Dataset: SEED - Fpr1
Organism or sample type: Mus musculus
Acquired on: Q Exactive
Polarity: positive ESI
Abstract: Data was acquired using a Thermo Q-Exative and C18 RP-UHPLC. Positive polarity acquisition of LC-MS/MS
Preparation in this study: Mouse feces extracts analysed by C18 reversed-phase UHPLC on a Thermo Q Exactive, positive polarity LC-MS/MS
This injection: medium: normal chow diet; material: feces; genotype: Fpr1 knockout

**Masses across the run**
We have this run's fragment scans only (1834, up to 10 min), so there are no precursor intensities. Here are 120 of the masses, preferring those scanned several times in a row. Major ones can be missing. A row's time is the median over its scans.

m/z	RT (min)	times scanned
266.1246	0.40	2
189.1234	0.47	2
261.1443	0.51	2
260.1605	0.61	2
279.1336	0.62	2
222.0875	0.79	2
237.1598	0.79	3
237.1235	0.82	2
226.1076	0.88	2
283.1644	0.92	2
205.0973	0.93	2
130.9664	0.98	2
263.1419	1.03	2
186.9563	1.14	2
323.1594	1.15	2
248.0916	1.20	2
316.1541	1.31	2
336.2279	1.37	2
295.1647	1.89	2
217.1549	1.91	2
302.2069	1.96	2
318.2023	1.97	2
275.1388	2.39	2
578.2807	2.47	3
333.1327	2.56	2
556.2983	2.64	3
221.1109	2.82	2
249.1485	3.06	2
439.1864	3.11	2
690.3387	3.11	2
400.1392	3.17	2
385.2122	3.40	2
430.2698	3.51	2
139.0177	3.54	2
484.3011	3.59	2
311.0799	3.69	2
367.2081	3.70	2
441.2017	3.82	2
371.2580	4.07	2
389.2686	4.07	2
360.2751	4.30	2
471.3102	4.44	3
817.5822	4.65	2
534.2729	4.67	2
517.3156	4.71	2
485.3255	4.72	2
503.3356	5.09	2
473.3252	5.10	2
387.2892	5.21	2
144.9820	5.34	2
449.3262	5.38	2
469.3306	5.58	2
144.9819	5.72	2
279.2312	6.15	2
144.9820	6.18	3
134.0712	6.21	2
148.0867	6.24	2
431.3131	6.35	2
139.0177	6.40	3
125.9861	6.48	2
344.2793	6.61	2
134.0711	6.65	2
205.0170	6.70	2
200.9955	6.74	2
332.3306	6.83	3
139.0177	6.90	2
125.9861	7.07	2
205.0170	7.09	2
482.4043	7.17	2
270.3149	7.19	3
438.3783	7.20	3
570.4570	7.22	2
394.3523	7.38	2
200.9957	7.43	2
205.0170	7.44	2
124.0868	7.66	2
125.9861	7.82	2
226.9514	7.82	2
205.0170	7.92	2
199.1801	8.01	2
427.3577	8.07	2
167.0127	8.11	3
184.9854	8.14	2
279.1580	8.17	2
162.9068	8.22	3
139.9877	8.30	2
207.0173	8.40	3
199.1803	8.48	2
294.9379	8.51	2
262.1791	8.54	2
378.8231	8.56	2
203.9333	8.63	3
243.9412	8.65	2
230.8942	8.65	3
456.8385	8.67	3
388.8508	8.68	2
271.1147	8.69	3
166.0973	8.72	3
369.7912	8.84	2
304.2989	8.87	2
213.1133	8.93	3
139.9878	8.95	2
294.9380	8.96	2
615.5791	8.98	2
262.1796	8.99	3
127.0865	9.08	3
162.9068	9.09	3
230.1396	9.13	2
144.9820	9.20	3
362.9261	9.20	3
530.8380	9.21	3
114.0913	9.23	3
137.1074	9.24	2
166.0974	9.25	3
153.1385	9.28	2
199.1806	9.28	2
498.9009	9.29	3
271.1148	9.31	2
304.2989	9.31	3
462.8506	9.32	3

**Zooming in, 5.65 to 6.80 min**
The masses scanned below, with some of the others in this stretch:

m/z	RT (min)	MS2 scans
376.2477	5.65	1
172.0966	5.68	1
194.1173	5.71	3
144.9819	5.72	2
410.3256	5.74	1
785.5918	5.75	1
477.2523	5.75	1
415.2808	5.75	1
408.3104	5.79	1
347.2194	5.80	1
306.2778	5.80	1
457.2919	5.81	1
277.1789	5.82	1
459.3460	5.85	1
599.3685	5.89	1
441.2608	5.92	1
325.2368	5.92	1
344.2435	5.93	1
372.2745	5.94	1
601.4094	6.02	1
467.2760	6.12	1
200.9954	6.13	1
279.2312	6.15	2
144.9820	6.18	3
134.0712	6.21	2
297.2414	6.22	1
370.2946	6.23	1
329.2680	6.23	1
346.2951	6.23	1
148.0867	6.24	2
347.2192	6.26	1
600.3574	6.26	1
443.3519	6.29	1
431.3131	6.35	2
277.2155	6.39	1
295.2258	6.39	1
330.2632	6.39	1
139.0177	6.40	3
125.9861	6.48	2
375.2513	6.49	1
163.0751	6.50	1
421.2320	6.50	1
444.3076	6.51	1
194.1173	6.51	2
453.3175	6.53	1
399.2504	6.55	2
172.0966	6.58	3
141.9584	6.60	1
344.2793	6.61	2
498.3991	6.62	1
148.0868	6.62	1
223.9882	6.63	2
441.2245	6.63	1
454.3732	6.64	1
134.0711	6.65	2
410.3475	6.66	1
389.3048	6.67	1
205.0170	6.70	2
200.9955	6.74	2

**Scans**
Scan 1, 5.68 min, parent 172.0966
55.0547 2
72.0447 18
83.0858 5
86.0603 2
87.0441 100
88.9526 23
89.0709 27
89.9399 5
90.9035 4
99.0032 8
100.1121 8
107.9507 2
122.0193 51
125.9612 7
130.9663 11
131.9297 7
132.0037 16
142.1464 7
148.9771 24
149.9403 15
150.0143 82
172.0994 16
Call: Best ion formula, uncertain: C8H14NO3+. Some main peaks are unassigned, so the spectrum may be mixed.

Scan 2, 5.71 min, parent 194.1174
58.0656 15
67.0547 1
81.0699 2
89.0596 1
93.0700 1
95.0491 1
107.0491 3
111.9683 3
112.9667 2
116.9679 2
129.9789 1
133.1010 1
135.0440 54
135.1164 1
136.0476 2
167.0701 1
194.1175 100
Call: [M]+ of C11H16NO2; best candidate, uncertain: (4-carboxyphenyl)methyl-trimethylazanium, C[N+](C)(C)Cc1ccc(C(=O)O)cc1.
Fragment ions:
- 58.0656: C3H8N+
- 107.0491: C7H7O+ (loss of C4H9NO)
- 135.0440: C8H7O2+ (loss of C3H9N)
- 194.1175: C11H16NO2+ precursor
Candidates for C11H16NO2 [M]+, with the chance of each:
- (4-carboxyphenyl)methyl-trimethylazanium, C[N+](C)(C)Cc1ccc(C(=O)O)cc1: 0.57
- (3-carboxyphenyl)methyl-trimethylazanium, C[N+](C)(C)Cc1cccc(C(=O)O)c1: 0.06
- other: 0.37

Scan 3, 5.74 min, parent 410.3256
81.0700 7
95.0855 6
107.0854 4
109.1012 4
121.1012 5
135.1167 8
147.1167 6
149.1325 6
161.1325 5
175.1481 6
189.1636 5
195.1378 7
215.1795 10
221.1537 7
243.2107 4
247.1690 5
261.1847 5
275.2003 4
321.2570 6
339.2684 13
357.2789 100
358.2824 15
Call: ChenoDeoxyCholic acid, CC(CCC(=O)O)C1CCC2C3C(O)CC4CC(O)CCC4(C)C3CCC12C or a close isomer (C24H40O4, [M+NH4]+). Likely class: Steroids and steroid derivatives.
Fragment ions:
- 81.0700: C6H9+
- 95.0855: C7H11+
- 107.0854: C8H11+
- 109.1012: C8H13+
- 121.1012: C9H13+
- 135.1167: C10H15+
- 147.1167: C11H15+
- 149.1325: C11H17+
- 161.1325: C12H17+
- 175.1481: C13H19+
- 189.1636: C14H21+
- 195.1378: C12H19O2+
- 215.1795: C16H23+
- 221.1537: C14H21O2+
- 321.2570: C24H33+
- 339.2684: C24H35O+
- 357.2789: C24H37O2+ (loss of 2 H2O + NH3)

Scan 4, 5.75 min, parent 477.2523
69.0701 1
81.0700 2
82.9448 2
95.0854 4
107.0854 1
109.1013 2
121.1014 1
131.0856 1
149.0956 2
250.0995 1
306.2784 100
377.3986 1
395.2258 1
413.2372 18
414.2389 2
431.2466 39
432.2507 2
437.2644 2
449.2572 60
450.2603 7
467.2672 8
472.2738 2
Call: Precursor loses CO to 449.2572, CH2O2 to 431.2466, CH2O2 + H2O to 413.2372. Candidate ion formulas, none certain: C24H37N4O4S+ 0.25.

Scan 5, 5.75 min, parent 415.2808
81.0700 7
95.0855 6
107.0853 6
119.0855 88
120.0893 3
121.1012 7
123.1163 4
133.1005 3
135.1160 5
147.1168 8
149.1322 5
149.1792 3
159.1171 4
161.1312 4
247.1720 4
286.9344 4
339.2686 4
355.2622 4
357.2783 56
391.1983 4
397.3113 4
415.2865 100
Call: Comes out with scan 3, and the two masses fit one molecule, C24H40O4, as [M+NH4]+ there and [M+Na]+ here. From this scan alone: Small ions: 149.1322 C11H17+, 147.1168 C11H15+, 121.1012 C9H13+, 119.0855 C9H11+, 107.0853 C8H11+, 95.0855 C7H11+, 81.0700 C6H9+. Candidate ion formulas, none certain: C24H40NaO4+ 0.30. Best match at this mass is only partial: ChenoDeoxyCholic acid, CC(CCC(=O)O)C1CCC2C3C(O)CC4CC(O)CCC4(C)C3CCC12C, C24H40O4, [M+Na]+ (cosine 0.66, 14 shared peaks).

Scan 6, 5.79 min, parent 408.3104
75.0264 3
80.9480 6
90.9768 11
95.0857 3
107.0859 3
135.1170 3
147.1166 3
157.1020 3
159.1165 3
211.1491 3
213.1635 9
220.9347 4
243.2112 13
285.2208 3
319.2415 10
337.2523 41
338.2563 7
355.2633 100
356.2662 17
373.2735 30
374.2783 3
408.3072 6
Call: Tentatively 7alpha-hydroxy-3-oxo-5beta-cholan-24-oate, CC(CCC(=O)O)C1CCC2C3C(O)CC4CC(=O)CCC4(C)C3CCC12C or a related isomer (C24H38O4, [M+NH4]+). Likely class: Steroids and steroid derivatives.
Fragment ions:
- 213.1635: C16H21+
- 243.2112: C18H27+
- 319.2415: C24H31+
- 337.2523: C24H33O+
- 355.2633: C24H35O2+ (loss of 2 H2O + NH3)
- 373.2735: C24H37O3+ (loss of H2O + NH3)
- 408.3072: C24H42NO4+ precursor
Candidates for C24H38O4 [M+NH4]+, with the chance of each:
- 7alpha-hydroxy-3-oxo-5beta-cholan-24-oate, CC(CCC(=O)O)C1CCC2C3C(O)CC4CC(=O)CCC4(C)C3CCC12C: 0.40
- 12alpha-hydroxy-3-oxo-5beta-cholan-24-oate, CC(CCC(=O)O)C1CCC2C3CCC4CC(=O)CCC4(C)C3CC(O)C12C: 0.24
- 3beta-Hydroxy-11-oxo-5beta-cholan-24-oic Acid, CC(CCC(=O)O)C1CCC2C3CCC4CC(O)CCC4(C)C3C(=O)CC12C: 0.06
- CC(CCC(=O)O)C1CCC2C3CC(=O)C4CC(O)CCC4(C)C3CCC12C: 0.05
- other: 0.25

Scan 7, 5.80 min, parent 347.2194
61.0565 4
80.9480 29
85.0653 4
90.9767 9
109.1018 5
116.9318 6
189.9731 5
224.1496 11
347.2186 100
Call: Best ion formula, uncertain: C19H32NaO4+. A better scan would help confirm this.

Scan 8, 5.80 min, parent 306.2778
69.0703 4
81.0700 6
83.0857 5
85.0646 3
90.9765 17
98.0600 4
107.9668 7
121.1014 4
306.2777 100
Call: Best ion formula, uncertain: C20H36NO+.
Fragment ions:
- 69.0703: C5H9+
- 81.0700: C6H9+
- 83.0857: C6H11+
- 85.0646: C5H9O+
- 98.0600: C5H8NO+
- 121.1014: C9H13+
- 306.2777: C20H36NO+ precursor

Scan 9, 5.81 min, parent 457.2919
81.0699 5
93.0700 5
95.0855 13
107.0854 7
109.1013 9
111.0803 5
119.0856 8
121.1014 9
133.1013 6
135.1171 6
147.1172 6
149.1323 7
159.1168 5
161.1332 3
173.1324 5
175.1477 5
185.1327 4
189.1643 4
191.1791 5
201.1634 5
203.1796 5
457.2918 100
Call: Small ions: 173.1324 C13H17+, 161.1332 C12H17+, 159.1168 C12H15+, 149.1323 C11H17+, 147.1172 C11H15+, 135.1171 C10H15+, 133.1013 C10H13+, 121.1014 C9H13+, 119.0856 C9H11+, 109.1013 C8H13+, 107.0854 C8H11+, 95.0855 C7H11+, 93.0700 C7H9+, 81.0699 C6H9+. Candidate ion formulas, none certain: C21H46O8P+ 0.10. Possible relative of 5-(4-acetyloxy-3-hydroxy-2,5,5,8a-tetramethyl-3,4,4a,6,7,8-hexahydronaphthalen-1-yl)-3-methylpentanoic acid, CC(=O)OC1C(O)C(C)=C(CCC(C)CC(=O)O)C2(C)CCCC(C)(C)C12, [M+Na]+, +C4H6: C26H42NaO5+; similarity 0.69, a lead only.

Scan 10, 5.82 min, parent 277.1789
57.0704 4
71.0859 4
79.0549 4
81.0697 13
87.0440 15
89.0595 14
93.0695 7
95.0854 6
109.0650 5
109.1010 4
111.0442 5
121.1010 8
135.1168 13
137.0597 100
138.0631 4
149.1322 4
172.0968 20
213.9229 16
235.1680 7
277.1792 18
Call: Best ion formula, uncertain: C17H25O3+.
Fragment ions:
- 57.0704: C4H9+
- 81.0697: C6H9+
- 87.0440: C4H7O2+
- 93.0695: C7H9+
- 95.0854: C7H11+
- 109.0650: C7H9O+
- 109.1010: C8H13+
- 111.0442: C6H7O2+
- 121.1010: C9H13+
- 135.1168: C10H15+
- 137.0597: C8H9O2+
- 277.1792: C17H25O3+ precursor

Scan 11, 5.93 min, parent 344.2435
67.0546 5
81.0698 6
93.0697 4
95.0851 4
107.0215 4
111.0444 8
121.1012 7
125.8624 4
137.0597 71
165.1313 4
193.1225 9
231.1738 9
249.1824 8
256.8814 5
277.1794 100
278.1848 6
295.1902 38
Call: Ion C18H34NO5+, likely [M+NH4]+ of C18H30O5; structure open.
Fragment ions:
- 67.0546: C5H7+
- 81.0698: C6H9+
- 93.0697: C7H9+
- 95.0851: C7H11+
- 111.0444: C6H7O2+
- 121.1012: C9H13+
- 137.0597: C8H9O2+
- 231.1738: C16H23O+
- 277.1794: C17H25O3+
- 295.1902: C17H27O4+
Candidates for C18H30O5 [M+NH4]+, with the chance of each:
- 11-(2-methoxy-3,4-dimethyl-5-oxofuran-2-yl)undecanoic acid, COC1(CCCCCCCCCCC(=O)O)OC(=O)C(C)=C1C: 0.21
- COC(=O)CCCCCCCCCCC1(O)OC(=O)C(C)=C1C: 0.05
- methyl 13-oxo-13-(2-oxooxolan-3-yl)tridecanoate, COC(=O)CCCCCCCCCCCC(=O)C1CCOC1=O: 0.04
- other: 0.70

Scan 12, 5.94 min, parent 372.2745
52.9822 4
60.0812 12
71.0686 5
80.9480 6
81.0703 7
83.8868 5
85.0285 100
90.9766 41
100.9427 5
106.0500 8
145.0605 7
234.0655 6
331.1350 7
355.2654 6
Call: Fragments are those of a acylcarnitine. Mass fits CAR 13:1;O, C20H37NO5, as [M+H]+. The places of the oxygens and of any double bond are not determined.
Fragment ions:
- 60.0812: C3H10N+
- 81.0703: C6H9+
- 85.0285: C4H5O2+
- 106.0500: C3H8NO3+

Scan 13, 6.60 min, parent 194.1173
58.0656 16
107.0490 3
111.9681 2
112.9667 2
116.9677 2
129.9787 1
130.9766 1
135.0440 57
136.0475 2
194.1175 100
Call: [M]+ of C11H16NO2; best candidate, uncertain: (4-carboxyphenyl)methyl-trimethylazanium, C[N+](C)(C)Cc1ccc(C(=O)O)cc1.
Fragment ions:
- 58.0656: C3H8N+
- 107.0490: C7H7O+ (loss of C4H9NO)
- 135.0440: C8H7O2+ (loss of C3H9N)
- 194.1175: C11H16NO2+ precursor
Candidates for C11H16NO2 [M]+, with the chance of each:
- (4-carboxyphenyl)methyl-trimethylazanium, C[N+](C)(C)Cc1ccc(C(=O)O)cc1: 0.58
- (3-carboxyphenyl)methyl-trimethylazanium, C[N+](C)(C)Cc1cccc(C(=O)O)c1: 0.06
- other: 0.36

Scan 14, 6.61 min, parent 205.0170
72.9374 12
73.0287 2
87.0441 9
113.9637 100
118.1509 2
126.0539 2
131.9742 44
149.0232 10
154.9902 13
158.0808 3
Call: Reads as inorganic or metal-containing ion.

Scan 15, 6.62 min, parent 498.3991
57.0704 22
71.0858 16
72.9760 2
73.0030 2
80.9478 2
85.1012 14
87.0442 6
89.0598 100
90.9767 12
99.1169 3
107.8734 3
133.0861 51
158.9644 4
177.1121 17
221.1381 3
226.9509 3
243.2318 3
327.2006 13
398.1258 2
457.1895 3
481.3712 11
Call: Tentatively CCCCCCCCCCCOCCOCCOCCOCCOCCOCCOCCO or a related isomer (C25H52O8, [M+NH4]+).
Fragment ions:
- 57.0704: C4H9+
- 71.0858: C5H11+
- 85.1012: C6H13+
- 87.0442: C4H7O2+
- 89.0598: C4H9O2+
- 133.0861: C6H13O3+
- 177.1121: C8H17O4+
- 327.2006: C14H31O8+
- 481.3712: C25H53O8+ (loss of NH3)

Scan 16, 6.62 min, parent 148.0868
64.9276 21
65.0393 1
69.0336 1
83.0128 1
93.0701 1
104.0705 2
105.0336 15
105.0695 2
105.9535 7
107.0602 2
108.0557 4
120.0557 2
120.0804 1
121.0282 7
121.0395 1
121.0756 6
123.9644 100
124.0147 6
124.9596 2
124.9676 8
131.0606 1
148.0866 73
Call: Best ion formula, uncertain: C8H10N3+. A better scan would help confirm this. Some main peaks are unassigned, so the spectrum may be mixed.

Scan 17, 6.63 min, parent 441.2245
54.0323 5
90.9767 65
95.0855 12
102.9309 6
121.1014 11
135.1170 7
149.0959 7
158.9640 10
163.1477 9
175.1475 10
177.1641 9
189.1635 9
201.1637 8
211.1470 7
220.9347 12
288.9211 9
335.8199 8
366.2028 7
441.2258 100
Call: Best ion formula, uncertain: C24H34NaO6+. A better scan would help confirm this.

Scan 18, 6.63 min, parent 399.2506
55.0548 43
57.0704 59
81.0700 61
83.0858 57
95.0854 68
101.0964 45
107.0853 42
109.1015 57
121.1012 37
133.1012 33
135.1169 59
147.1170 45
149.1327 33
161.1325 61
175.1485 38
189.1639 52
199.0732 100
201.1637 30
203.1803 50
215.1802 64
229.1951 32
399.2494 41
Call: [M+H]+ of C18H39O7P; probably Tri(butoxyethyl)phosphate, CCCCOCCOP(=O)(OCCOCCCC)OCCOCCCC or a near isomer.
Fragment ions:
- 55.0548: C4H7+
- 57.0704: C4H9+
- 81.0700: C6H9+
- 83.0858: C6H11+
- 95.0854: C7H11+
- 101.0964: C6H13O+
- 107.0853: C8H11+
- 109.1015: C8H13+
- 121.1012: C9H13+
- 133.1012: C10H13+
- 135.1169: C10H15+
- 147.1170: C11H15+
- 149.1327: C11H17+
- 161.1325: C12H17+
- 175.1485: C13H19+
- 189.1639: C14H21+
- 199.0732: C6H16O5P+
- 201.1637: C15H21+
- 203.1803: C15H23+
- 215.1802: C16H23+
- 229.1951: C17H25+
- 399.2494: C18H40O7P+ precursor
Candidates for C18H39O7P [M+H]+, with the chance of each:
- Tri(butoxyethyl)phosphate, CCCCOCCOP(=O)(OCCOCCCC)OCCOCCCC: 0.48
- tris(6-hydroxyhexyl) phosphate, O=P(OCCCCCCO)(OCCCCCCO)OCCCCCCO: 0.07
- other: 0.45

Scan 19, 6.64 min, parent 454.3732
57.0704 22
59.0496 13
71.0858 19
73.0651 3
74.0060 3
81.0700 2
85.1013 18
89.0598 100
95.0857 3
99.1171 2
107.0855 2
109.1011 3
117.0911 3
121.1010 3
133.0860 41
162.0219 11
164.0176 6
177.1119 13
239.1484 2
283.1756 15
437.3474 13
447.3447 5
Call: Tentatively CCCCCCCCCCCOCCOCCOCCOCCOCCOCCO or a related isomer (C23H48O7, [M+NH4]+). Likely class: Organooxygen compounds.
Fragment ions:
- 57.0704: C4H9+
- 59.0496: C3H7O+
- 71.0858: C5H11+
- 85.1013: C6H13+
- 89.0598: C4H9O2+
- 133.0860: C6H13O3+
- 177.1119: C8H17O4+
- 283.1756: C12H27O7+
- 437.3474: C23H49O7+ (loss of NH3)

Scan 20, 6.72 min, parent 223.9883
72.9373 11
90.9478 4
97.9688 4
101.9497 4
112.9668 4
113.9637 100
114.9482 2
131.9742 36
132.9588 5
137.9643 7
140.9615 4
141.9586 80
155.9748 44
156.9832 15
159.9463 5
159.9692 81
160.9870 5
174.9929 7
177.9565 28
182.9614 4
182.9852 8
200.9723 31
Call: Reads as inorganic or metal-containing ion.

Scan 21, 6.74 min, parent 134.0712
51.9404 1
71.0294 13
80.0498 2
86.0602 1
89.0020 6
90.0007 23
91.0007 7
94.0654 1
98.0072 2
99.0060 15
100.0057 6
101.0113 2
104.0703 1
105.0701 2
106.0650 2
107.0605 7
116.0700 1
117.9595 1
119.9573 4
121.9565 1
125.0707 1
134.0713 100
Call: Best ion formula, uncertain: C7H8N3+. Possibly formed in the source.

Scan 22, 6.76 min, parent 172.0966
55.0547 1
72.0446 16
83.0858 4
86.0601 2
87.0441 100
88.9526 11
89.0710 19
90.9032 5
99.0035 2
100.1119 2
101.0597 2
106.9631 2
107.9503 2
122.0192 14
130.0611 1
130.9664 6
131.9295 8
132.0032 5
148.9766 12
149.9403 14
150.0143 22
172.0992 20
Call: Best ion formula, uncertain: C8H14NO3+.
Fragment ions:
- 72.0446: C3H6NO+
- 87.0441: C4H7O2+ (loss of C4H7NO)

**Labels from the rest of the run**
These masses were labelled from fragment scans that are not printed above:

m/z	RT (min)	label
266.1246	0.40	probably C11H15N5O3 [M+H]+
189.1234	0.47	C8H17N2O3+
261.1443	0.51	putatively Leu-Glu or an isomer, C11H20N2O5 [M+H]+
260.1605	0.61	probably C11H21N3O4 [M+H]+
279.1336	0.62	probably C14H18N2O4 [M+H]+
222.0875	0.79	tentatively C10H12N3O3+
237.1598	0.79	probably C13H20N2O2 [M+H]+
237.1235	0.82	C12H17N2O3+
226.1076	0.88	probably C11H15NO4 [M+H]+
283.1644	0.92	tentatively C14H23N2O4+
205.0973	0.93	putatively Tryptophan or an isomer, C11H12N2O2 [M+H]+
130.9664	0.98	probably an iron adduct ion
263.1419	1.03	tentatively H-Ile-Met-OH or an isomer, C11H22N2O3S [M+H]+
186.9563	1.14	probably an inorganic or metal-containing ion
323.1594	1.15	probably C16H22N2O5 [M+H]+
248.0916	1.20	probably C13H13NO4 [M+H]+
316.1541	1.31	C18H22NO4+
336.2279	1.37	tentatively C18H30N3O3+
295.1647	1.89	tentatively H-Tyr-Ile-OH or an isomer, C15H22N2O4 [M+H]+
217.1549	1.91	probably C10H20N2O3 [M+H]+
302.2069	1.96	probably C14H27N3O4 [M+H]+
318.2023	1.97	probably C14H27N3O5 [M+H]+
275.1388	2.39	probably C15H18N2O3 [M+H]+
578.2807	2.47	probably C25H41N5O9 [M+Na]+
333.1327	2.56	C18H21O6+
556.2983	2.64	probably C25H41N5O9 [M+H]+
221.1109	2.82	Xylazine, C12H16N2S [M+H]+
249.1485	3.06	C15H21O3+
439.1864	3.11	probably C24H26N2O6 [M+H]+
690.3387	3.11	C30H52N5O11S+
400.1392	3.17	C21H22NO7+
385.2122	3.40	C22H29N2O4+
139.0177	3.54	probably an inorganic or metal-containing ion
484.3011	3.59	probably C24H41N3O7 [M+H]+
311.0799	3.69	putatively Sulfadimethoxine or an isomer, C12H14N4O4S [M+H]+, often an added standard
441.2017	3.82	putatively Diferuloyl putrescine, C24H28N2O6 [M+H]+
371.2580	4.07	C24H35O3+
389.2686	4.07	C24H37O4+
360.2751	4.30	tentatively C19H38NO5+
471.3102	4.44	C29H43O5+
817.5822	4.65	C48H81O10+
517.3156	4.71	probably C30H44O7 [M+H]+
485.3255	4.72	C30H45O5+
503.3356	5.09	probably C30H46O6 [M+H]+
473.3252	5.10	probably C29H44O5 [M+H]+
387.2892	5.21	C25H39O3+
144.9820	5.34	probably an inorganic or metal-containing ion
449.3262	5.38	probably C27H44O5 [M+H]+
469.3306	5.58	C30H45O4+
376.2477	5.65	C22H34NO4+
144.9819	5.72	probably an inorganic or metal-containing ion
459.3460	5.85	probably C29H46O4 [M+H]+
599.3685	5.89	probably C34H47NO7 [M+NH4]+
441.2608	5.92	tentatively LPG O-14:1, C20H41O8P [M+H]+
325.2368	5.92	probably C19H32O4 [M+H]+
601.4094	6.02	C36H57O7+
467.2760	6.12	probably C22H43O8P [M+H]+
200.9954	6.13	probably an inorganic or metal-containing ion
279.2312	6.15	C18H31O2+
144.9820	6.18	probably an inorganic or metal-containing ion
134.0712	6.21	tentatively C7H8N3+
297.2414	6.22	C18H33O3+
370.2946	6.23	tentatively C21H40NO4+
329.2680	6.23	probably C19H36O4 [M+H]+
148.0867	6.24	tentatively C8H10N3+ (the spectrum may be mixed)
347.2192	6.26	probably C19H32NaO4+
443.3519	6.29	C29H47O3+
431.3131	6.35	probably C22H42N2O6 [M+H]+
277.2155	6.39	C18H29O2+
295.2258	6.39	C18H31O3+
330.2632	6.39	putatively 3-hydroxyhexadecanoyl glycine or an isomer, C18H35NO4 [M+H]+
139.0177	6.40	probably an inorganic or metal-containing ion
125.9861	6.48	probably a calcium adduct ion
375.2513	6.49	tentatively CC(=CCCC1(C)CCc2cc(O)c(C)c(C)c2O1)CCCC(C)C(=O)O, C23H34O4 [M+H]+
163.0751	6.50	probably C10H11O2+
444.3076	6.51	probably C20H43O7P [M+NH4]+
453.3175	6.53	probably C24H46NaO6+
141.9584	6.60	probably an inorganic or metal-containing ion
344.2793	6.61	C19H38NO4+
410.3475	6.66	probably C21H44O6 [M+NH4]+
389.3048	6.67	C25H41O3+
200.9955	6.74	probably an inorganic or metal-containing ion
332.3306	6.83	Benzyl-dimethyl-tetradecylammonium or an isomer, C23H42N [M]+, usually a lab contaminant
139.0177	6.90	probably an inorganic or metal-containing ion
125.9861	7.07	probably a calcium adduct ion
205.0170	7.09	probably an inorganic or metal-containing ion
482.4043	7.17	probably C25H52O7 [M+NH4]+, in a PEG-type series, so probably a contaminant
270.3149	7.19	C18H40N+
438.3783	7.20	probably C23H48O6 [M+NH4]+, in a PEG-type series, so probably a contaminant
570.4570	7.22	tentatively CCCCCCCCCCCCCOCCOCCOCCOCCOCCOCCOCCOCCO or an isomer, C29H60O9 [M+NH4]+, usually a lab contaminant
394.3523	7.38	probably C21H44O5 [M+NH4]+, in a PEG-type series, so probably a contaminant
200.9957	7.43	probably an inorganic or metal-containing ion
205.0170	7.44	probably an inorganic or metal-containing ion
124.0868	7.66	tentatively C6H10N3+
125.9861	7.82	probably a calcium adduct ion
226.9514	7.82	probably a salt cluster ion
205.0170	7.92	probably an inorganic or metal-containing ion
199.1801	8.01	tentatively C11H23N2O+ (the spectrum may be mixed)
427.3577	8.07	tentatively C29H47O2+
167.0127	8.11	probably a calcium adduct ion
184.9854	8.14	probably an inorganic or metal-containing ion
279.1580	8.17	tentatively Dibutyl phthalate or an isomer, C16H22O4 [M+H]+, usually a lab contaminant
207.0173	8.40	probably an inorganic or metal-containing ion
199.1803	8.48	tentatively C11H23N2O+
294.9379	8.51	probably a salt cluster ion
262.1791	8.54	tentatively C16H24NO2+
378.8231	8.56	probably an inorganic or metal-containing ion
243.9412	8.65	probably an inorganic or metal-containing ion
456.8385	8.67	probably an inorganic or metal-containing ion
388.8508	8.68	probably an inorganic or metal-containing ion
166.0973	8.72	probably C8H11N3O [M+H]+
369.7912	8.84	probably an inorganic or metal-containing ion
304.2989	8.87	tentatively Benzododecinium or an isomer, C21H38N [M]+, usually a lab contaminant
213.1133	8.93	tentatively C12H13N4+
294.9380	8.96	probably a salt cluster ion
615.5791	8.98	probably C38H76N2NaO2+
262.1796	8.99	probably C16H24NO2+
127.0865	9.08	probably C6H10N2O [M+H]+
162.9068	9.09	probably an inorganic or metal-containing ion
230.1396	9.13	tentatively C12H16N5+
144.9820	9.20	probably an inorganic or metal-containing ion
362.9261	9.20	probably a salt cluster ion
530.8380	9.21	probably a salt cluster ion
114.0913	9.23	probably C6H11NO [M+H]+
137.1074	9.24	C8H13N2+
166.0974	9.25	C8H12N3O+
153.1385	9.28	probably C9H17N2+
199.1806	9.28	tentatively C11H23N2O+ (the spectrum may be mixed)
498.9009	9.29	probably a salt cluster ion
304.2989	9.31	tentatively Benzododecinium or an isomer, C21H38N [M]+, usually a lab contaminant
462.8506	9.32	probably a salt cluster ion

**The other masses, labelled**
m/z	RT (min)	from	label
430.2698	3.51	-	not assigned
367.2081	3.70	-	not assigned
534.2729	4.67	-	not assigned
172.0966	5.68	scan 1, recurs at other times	tentatively C8H14NO3+ (the spectrum may be mixed) (perhaps background, or a peak's tail)
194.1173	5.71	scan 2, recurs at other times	tentatively (4-carboxyphenyl)methyl-trimethylazanium, C11H16NO2 [M]+, usually a lab contaminant (perhaps background, or a peak's tail)
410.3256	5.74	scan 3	ChenoDeoxyCholic acid or an isomer, C24H40O4 [M+NH4]+
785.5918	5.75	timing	probably [2M+H]+ of the molecule that gives 410.3256 (ChenoDeoxyCholic acid or an isomer)
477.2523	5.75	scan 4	not assigned
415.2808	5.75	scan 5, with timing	probably [M+Na]+ of the molecule that gives 410.3256 (ChenoDeoxyCholic acid or an isomer)
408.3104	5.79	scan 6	tentatively 7alpha-hydroxy-3-oxo-5beta-cholan-24-oate or an isomer, C24H38O4 [M+NH4]+
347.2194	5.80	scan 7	tentatively C19H32NaO4+
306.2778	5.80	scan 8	tentatively C20H36NO+
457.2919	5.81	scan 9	not assigned
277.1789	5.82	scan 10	tentatively C17H25O3+
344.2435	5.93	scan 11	probably C18H30O5 [M+NH4]+
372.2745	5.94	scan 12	CAR 13:1;O, C20H37NO5 [M+H]+
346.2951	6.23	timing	probably [M+NH4]+ of the molecule that gives 329.2680 (C19H36O4)
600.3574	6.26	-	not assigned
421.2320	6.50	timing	probably [M+Na]+ of the molecule that gives 399.2504 (likely Tri(butoxyethyl)phosphate or an isomer), usually a lab contaminant
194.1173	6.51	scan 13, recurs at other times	tentatively (4-carboxyphenyl)methyl-trimethylazanium, C11H16NO2 [M]+, usually a lab contaminant (perhaps background, or a peak's tail)
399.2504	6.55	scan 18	likely Tri(butoxyethyl)phosphate or an isomer, C18H39O7P [M+H]+, usually a lab contaminant
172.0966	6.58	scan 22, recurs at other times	tentatively C8H14NO3+ (perhaps background, or a peak's tail)
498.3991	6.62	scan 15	tentatively CCCCCCCCCCCOCCOCCOCCOCCOCCOCCOCCO or an isomer, C25H52O8 [M+NH4]+, usually a lab contaminant
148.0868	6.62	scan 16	tentatively C8H10N3+ (the spectrum may be mixed)
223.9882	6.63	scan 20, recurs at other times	probably an inorganic or metal-containing ion (perhaps background, or a peak's tail)
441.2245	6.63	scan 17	tentatively C24H34NaO6+
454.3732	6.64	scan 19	tentatively CCCCCCCCCCCOCCOCCOCCOCCOCCOCCO or an isomer, C23H48O7 [M+NH4]+, usually a lab contaminant
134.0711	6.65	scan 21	tentatively C7H8N3+
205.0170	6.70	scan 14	probably an inorganic or metal-containing ion
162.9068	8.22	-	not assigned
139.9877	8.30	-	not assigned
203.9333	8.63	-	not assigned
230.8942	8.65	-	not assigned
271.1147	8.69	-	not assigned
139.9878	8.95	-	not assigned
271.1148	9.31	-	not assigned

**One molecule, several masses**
- At 5.74 min, 3 masses probably come from one molecule, ChenoDeoxyCholic acid or an isomer (C24H40O4): 410.3256 [M+NH4]+, 415.2808 [M+Na]+ and 785.5918 [2M+H]+.
- At 6.23 min, 2 masses probably come from one molecule, C19H36O4: 329.2680 [M+H]+ and 346.2951 [M+NH4]+.
- At 6.55 min, 2 masses probably come from one molecule, likely Tri(butoxyethyl)phosphate or an isomer (C18H39O7P), usually a lab contaminant: 399.2504 [M+H]+ and 421.2320 [M+Na]+.